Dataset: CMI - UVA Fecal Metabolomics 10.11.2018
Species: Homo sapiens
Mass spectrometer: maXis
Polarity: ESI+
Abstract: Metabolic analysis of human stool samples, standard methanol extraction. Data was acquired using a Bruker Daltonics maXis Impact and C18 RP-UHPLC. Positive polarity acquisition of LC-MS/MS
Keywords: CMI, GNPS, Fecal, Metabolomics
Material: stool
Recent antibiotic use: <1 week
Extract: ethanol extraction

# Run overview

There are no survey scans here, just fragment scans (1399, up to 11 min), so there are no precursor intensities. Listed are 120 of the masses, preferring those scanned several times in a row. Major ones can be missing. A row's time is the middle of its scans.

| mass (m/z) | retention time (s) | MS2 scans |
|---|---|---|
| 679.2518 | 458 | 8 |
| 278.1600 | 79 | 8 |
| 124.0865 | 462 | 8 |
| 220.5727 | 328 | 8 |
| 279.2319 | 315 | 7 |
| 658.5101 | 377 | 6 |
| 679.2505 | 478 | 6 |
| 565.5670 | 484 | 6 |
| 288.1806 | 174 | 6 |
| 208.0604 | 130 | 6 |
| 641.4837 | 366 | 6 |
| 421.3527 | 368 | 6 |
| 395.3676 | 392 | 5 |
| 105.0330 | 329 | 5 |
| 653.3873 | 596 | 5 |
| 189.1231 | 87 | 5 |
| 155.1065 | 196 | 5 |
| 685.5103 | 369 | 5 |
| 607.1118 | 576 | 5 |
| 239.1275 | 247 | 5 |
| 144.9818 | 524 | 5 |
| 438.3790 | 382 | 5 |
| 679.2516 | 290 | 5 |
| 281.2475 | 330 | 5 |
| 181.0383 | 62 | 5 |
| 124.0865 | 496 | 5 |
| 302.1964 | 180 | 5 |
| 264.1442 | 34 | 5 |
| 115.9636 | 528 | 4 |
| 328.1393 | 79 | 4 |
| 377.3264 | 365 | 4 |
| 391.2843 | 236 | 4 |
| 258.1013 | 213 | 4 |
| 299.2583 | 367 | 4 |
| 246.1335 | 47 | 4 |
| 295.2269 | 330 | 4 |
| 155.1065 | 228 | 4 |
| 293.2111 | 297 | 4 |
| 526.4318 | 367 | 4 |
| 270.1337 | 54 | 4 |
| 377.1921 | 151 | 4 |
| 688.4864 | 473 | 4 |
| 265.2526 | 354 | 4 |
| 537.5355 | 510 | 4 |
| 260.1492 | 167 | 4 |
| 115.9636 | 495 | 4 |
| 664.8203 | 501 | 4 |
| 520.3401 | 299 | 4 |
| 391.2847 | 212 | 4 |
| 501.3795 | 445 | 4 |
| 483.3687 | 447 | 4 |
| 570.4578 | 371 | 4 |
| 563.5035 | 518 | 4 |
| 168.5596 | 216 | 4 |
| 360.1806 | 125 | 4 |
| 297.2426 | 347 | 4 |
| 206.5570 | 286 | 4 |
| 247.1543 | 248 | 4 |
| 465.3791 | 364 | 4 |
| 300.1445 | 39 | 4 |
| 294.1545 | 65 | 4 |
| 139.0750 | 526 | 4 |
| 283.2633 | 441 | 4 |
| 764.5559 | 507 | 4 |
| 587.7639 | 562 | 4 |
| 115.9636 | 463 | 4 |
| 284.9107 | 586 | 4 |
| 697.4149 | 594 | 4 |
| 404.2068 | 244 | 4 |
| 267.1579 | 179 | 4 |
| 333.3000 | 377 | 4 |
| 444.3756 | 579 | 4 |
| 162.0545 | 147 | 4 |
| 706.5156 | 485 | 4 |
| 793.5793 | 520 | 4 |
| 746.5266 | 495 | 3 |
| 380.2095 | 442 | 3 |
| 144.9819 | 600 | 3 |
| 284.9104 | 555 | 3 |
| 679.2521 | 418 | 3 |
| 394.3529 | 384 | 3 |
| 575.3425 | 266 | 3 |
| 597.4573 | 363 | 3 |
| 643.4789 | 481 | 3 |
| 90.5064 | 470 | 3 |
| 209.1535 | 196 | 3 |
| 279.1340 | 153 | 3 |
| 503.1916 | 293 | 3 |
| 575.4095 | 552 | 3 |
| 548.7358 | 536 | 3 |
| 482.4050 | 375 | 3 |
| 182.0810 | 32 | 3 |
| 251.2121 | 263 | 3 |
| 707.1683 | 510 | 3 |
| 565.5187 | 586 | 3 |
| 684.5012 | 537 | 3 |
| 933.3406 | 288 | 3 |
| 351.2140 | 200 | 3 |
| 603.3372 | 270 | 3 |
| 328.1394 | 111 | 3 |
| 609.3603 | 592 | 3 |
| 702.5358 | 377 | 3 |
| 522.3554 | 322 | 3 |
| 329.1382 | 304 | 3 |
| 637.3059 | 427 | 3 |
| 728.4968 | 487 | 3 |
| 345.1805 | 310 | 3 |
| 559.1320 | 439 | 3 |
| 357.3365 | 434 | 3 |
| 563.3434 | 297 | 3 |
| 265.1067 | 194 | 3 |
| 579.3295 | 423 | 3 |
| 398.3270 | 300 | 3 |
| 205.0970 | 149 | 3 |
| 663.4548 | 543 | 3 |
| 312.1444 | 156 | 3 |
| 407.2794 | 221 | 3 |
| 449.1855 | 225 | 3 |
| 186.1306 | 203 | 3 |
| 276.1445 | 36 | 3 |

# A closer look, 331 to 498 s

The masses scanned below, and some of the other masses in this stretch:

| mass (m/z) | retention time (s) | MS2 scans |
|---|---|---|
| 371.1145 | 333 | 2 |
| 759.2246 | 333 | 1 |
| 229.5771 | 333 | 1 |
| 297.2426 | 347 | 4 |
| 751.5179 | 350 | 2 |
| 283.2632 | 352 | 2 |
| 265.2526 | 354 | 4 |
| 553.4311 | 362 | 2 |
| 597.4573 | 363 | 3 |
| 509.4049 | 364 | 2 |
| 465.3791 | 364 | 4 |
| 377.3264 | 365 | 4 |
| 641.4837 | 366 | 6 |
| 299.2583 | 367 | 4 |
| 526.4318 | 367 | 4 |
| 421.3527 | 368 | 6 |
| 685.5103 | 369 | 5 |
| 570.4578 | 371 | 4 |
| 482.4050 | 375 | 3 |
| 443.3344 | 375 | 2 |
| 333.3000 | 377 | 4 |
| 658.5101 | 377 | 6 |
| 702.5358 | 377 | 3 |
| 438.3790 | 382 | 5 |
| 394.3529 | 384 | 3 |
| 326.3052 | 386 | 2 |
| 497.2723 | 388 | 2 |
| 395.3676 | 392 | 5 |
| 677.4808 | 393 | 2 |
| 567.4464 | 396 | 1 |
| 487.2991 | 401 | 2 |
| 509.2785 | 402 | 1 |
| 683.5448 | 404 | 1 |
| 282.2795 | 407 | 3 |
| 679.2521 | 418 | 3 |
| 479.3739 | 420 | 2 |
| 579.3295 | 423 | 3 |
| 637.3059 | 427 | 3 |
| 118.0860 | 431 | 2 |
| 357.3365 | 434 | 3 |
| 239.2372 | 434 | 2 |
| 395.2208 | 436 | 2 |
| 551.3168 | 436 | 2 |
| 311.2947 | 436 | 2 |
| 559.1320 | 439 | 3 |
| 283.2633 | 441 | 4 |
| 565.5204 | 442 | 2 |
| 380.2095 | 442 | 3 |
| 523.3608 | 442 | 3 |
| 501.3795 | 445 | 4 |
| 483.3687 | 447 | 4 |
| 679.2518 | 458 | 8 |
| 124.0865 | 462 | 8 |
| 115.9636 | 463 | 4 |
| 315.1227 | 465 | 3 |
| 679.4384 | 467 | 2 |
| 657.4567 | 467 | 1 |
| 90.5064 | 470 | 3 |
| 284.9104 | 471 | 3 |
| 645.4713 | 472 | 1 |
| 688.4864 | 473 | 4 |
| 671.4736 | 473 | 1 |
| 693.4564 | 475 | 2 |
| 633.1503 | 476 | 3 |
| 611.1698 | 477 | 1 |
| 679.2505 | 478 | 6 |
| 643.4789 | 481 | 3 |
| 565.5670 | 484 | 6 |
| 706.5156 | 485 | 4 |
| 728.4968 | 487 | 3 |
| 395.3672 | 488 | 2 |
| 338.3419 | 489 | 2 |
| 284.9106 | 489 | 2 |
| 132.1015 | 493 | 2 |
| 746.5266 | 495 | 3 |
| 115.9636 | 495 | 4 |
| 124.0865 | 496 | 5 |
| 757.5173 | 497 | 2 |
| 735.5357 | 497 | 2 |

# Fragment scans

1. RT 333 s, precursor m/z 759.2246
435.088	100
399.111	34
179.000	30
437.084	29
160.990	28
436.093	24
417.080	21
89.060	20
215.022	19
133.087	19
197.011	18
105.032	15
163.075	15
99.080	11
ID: Fragments with one fitting formula: 99.080 C6H11O+, 89.060 C4H9O2+. Candidate ion formulas, none certain: C27H43N4O19S+ 0.12.

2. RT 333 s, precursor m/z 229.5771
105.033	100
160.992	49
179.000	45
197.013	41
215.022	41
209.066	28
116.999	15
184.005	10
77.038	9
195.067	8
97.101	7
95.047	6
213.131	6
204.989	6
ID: Unknown.

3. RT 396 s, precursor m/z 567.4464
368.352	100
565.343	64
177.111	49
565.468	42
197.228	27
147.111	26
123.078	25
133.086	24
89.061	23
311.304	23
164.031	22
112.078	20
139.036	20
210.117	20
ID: Tentative composition C30H63O9+. This ion alone may not settle the call. Some main peaks are unassigned, so the spectrum may be mixed.

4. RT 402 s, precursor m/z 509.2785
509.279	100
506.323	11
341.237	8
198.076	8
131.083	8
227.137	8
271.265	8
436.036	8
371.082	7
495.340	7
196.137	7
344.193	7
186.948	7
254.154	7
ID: Tentative composition C29H43NaO4P+. This ion alone may not settle the call.

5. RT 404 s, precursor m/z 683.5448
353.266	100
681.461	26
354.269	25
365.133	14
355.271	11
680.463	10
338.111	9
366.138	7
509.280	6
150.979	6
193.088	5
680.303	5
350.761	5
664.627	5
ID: Tentative composition C38H76NaO8+. This scan alone may not settle the call.
Fragment ions: m/z 353.266 C19H38NaO4+

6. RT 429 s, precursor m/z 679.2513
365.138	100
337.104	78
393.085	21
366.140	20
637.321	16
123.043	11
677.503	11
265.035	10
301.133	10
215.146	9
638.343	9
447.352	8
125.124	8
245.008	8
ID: Not annotated.

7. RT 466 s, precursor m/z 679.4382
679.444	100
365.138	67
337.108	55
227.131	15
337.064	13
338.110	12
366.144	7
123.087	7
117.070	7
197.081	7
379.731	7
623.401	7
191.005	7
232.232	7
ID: Fragments with one fitting formula: 117.070 C9H9+.

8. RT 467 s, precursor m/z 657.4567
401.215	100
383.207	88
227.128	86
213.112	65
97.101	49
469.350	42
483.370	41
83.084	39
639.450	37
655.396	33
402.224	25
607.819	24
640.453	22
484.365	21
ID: Tentative composition C36H65O10+.

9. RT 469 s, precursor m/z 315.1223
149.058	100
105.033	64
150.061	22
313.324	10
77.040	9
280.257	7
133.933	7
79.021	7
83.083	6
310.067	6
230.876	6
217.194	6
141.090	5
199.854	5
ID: Composition C18H19O5+; not identified further. This scan alone may not settle the call.

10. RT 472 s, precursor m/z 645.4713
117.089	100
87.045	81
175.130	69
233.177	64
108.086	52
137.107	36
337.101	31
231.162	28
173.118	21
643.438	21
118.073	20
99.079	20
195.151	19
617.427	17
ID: Tentative composition C39H65O7+. This scan alone may not settle the call. Some main peaks are unassigned, so the spectrum may be mixed.

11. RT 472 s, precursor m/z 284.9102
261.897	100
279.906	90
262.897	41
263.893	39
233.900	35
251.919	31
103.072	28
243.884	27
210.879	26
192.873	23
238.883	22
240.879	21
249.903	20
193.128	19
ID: Likely inorganic or metal-containing ion.

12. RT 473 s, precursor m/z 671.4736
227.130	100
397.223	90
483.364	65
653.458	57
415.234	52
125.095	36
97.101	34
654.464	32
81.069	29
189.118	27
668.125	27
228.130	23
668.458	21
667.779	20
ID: Composition C37H67O10+; not identified further. This scan alone may not settle the call.

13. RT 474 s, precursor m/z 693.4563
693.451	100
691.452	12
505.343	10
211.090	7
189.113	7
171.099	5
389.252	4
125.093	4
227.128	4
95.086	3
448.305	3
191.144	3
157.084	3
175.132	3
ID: Composition C37H66NaO10+; not identified further. This scan alone may not settle the call.

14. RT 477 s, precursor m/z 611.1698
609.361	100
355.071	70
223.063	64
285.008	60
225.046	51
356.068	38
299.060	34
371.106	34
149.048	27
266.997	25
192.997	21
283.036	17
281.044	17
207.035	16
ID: Likely siloxane background ion.

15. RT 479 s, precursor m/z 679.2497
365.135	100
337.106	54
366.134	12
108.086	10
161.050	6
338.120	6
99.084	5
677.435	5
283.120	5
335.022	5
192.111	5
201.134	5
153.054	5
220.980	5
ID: Tentative composition C36H35N6O8+. This scan alone may not settle the call.
Fragment ions: m/z 365.135 C18H17N6O3+ | m/z 337.106 C20H17O5+ | m/z 201.134 C8H17N4O2+ | m/z 153.054 C8H9O3+

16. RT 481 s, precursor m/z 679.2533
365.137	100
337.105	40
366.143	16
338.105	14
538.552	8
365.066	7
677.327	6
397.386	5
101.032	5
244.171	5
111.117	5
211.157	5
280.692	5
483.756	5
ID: Tentative composition C36H35N6O8+. This scan alone may not settle the call.
Fragment ions: m/z 366.143 C20H20N3O4+ | m/z 365.137 C22H21O5+ | m/z 337.105 C18H15N3O4+• | m/z 111.117 C8H15+

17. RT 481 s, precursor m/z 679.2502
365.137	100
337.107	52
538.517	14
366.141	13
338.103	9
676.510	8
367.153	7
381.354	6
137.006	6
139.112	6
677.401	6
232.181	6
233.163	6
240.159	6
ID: Tentative composition C36H35N6O8+.
Fragment ions: m/z 367.153 C22H23O5+ | m/z 365.137 C22H21O5+ | m/z 338.103 C20H12N5O+ | m/z 240.159 C13H22NO3+ | m/z 232.181 C14H22N3+ | m/z 139.112 C9H15O+

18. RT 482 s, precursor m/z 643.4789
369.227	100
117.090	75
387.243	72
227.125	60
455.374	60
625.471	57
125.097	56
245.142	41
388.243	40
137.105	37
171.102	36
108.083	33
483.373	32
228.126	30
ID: Composition C36H67O9+; not identified further. This scan alone may not settle the call.

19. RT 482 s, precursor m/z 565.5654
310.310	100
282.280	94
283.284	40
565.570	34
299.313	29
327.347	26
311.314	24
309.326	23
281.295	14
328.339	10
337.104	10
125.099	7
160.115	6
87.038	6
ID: Composition C36H73N2O2+; not identified further. This scan alone may not settle the call.

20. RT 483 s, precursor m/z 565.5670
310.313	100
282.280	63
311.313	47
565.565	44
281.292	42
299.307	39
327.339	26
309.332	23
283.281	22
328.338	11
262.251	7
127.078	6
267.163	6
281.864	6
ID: Tentative composition C36H73N2O2+.

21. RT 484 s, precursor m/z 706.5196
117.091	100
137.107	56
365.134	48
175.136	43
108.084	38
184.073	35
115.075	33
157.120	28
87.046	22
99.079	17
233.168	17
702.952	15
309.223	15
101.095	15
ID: Fragments with one fitting formula: 137.107 C8H13N2+, 117.091 C6H13O2+, 115.075 C6H11O2+, 101.095 C6H13O+.

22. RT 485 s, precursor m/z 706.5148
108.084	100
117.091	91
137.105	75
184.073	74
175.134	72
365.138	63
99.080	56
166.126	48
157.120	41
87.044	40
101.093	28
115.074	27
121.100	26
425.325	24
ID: Fragments with one fitting formula: 117.091 C6H13O2+, 99.080 C6H11O+, 87.044 C4H7O2+.

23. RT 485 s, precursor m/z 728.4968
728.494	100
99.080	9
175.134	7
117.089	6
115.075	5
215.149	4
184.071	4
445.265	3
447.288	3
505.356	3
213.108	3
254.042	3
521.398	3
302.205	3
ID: Fragments with one fitting formula: 115.075 C6H11O2+, 99.080 C6H11O+.

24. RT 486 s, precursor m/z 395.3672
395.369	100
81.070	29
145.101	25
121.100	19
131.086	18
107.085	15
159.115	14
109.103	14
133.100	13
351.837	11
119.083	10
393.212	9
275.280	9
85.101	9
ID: Fragments with one fitting formula: 145.101 C11H13+, 107.085 C8H11+, 85.101 C6H13+, 81.070 C6H9+.

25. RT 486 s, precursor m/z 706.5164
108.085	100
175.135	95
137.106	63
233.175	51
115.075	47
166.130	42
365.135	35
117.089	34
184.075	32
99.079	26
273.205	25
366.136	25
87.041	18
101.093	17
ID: Fragments with one fitting formula: 115.075 C6H11O2+.

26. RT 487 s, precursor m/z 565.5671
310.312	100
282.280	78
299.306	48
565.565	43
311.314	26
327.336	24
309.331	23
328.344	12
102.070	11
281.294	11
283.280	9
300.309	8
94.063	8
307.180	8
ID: Tentative composition C36H73N2O2+.

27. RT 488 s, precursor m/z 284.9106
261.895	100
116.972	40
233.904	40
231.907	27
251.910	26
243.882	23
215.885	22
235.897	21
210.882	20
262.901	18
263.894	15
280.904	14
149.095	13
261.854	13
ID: Likely inorganic or metal-containing ion.

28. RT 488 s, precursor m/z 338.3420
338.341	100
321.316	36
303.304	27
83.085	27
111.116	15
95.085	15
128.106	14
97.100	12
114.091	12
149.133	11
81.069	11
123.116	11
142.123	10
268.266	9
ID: Tentatively the lipid FA 22:1 amide (C22H43NO, [M+H]+).
Fragment ions: m/z 338.341 precursor | m/z 303.304 C22H39+ (H2O + NH3 lost) | m/z 149.133 C11H17+ | m/z 142.123 C8H16NO+ | m/z 128.106 C7H14NO+ | m/z 123.116 C9H15+ | m/z 114.091 C6H12NO+ | m/z 111.116 C8H15+ | m/z 97.100 C7H13+ | m/z 95.085 C7H11+ | m/z 83.085 C6H11+ | m/z 81.069 C6H9+

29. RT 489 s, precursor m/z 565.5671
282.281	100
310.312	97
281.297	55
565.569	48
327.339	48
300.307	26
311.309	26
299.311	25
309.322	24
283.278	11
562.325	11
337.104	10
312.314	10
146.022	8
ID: Tentative composition C36H73N2O2+. This scan alone may not settle the call.

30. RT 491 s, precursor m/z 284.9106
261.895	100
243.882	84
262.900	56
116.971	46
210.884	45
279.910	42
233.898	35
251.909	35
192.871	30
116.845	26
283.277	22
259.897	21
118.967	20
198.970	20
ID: Likely inorganic or metal-containing ion.

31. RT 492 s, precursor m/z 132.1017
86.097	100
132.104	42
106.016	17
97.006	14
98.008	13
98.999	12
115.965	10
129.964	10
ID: Tentatively Leucine, CC(C)CC(N)C(=O)O or a related isomer (C6H13NO2, [M+H]+). Class: Carboxylic acids and derivatives.
Fragment ions: m/z 86.097 C5H12N+ (CH2O2 lost)

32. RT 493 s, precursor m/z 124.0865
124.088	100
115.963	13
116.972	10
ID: Composition C6H10N3+; not identified further. This scan alone may not settle the call.

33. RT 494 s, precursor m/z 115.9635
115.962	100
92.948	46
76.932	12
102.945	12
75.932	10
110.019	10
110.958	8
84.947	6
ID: Likely inorganic or metal-containing ion.

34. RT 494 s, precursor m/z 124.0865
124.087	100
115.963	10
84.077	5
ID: Composition C6H10N3+; not identified further. This scan alone may not settle the call.

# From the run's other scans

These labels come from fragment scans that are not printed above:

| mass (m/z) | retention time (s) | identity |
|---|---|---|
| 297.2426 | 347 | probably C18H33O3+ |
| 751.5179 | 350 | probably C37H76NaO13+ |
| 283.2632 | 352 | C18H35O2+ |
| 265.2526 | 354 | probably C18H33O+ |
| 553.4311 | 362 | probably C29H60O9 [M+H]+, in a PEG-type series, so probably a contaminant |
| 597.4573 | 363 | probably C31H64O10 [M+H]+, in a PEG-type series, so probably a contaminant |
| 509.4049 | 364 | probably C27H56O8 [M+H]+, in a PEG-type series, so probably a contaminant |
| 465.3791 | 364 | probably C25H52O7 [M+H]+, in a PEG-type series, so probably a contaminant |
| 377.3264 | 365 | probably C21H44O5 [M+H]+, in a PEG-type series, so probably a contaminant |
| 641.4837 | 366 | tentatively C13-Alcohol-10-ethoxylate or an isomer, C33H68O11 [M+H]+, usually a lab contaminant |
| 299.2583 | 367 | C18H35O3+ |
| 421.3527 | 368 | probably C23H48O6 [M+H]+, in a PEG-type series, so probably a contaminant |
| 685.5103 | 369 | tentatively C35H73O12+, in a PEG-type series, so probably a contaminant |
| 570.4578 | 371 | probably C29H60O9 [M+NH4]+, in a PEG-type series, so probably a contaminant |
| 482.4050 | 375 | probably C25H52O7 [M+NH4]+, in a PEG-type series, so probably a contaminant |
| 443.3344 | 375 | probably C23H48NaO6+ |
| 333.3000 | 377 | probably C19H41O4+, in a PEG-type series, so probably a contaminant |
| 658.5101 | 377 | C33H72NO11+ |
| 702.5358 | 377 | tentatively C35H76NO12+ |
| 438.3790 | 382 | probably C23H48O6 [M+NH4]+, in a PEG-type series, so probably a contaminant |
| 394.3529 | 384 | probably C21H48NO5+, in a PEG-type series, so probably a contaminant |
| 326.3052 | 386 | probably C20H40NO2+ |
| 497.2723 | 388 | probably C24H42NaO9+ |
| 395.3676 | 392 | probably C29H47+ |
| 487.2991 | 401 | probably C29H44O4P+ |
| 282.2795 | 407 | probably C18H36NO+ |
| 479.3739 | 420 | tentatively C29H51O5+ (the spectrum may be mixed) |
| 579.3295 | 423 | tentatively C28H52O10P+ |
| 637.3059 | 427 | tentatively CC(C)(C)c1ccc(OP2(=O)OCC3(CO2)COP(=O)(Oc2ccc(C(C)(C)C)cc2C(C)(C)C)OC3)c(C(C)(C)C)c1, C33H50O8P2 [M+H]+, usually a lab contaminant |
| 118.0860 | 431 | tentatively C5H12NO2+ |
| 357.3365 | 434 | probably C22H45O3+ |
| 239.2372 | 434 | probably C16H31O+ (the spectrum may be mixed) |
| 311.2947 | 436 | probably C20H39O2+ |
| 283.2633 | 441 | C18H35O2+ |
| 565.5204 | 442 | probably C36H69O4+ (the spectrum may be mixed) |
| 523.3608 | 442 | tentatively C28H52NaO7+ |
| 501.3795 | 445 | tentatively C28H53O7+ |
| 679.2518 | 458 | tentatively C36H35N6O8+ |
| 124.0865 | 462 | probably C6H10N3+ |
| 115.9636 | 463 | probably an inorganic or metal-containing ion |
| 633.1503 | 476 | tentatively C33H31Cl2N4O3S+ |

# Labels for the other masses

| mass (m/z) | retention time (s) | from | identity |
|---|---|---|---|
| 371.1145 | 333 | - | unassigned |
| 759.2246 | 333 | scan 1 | unassigned |
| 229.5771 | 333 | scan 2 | unassigned |
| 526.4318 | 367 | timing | probably [M+NH4]+ of the molecule that gives 509.4049 (C27H56O8), in a PEG-type series, so probably a contaminant |
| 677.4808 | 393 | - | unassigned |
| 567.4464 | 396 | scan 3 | tentatively C30H63O9+ (the spectrum may be mixed) |
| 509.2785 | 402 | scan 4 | tentatively C29H43NaO4P+ |
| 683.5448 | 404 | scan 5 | tentatively C38H76NaO8+ |
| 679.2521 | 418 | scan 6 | unassigned |
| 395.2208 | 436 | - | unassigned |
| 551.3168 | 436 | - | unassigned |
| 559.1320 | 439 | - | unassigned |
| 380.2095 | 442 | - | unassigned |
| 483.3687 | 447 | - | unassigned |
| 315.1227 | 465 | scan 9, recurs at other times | probably C18H19O5+ (perhaps background, or a peak's tail) |
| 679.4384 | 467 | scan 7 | unassigned |
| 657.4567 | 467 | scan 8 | tentatively C36H65O10+ |
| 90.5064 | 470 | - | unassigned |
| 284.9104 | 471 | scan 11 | probably an inorganic or metal-containing ion |
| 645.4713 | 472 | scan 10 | tentatively C39H65O7+ (the spectrum may be mixed) |
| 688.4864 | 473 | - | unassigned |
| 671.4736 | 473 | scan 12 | probably C37H67O10+ |
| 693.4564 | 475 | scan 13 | probably C37H66NaO10+ |
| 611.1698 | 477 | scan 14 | probably a siloxane background ion |
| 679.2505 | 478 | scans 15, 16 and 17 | tentatively C36H35N6O8+ |
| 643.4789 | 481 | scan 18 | probably C36H67O9+ |
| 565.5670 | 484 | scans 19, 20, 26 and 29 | probably C36H73N2O2+ |
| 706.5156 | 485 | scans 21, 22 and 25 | unassigned |
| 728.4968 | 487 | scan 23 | unassigned |
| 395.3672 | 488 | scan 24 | unassigned |
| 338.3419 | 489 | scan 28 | tentatively FA 22:1 amide, C22H43NO [M+H]+, usually a lab contaminant |
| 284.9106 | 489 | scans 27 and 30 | probably an inorganic or metal-containing ion |
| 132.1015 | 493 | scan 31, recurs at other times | tentatively Leucine or an isomer, C6H13NO2 [M+H]+ (perhaps background, or a peak's tail) |
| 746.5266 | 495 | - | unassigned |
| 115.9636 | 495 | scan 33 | probably an inorganic or metal-containing ion |
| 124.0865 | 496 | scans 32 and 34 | probably C6H10N3+ |
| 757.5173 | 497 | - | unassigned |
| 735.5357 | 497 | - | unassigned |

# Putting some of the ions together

- At 364 s, 2 masses probably come from one molecule, C27H56O8, in a PEG-type series, so probably a contaminant: 509.4049 [M+H]+ and 526.4318 [M+NH4]+.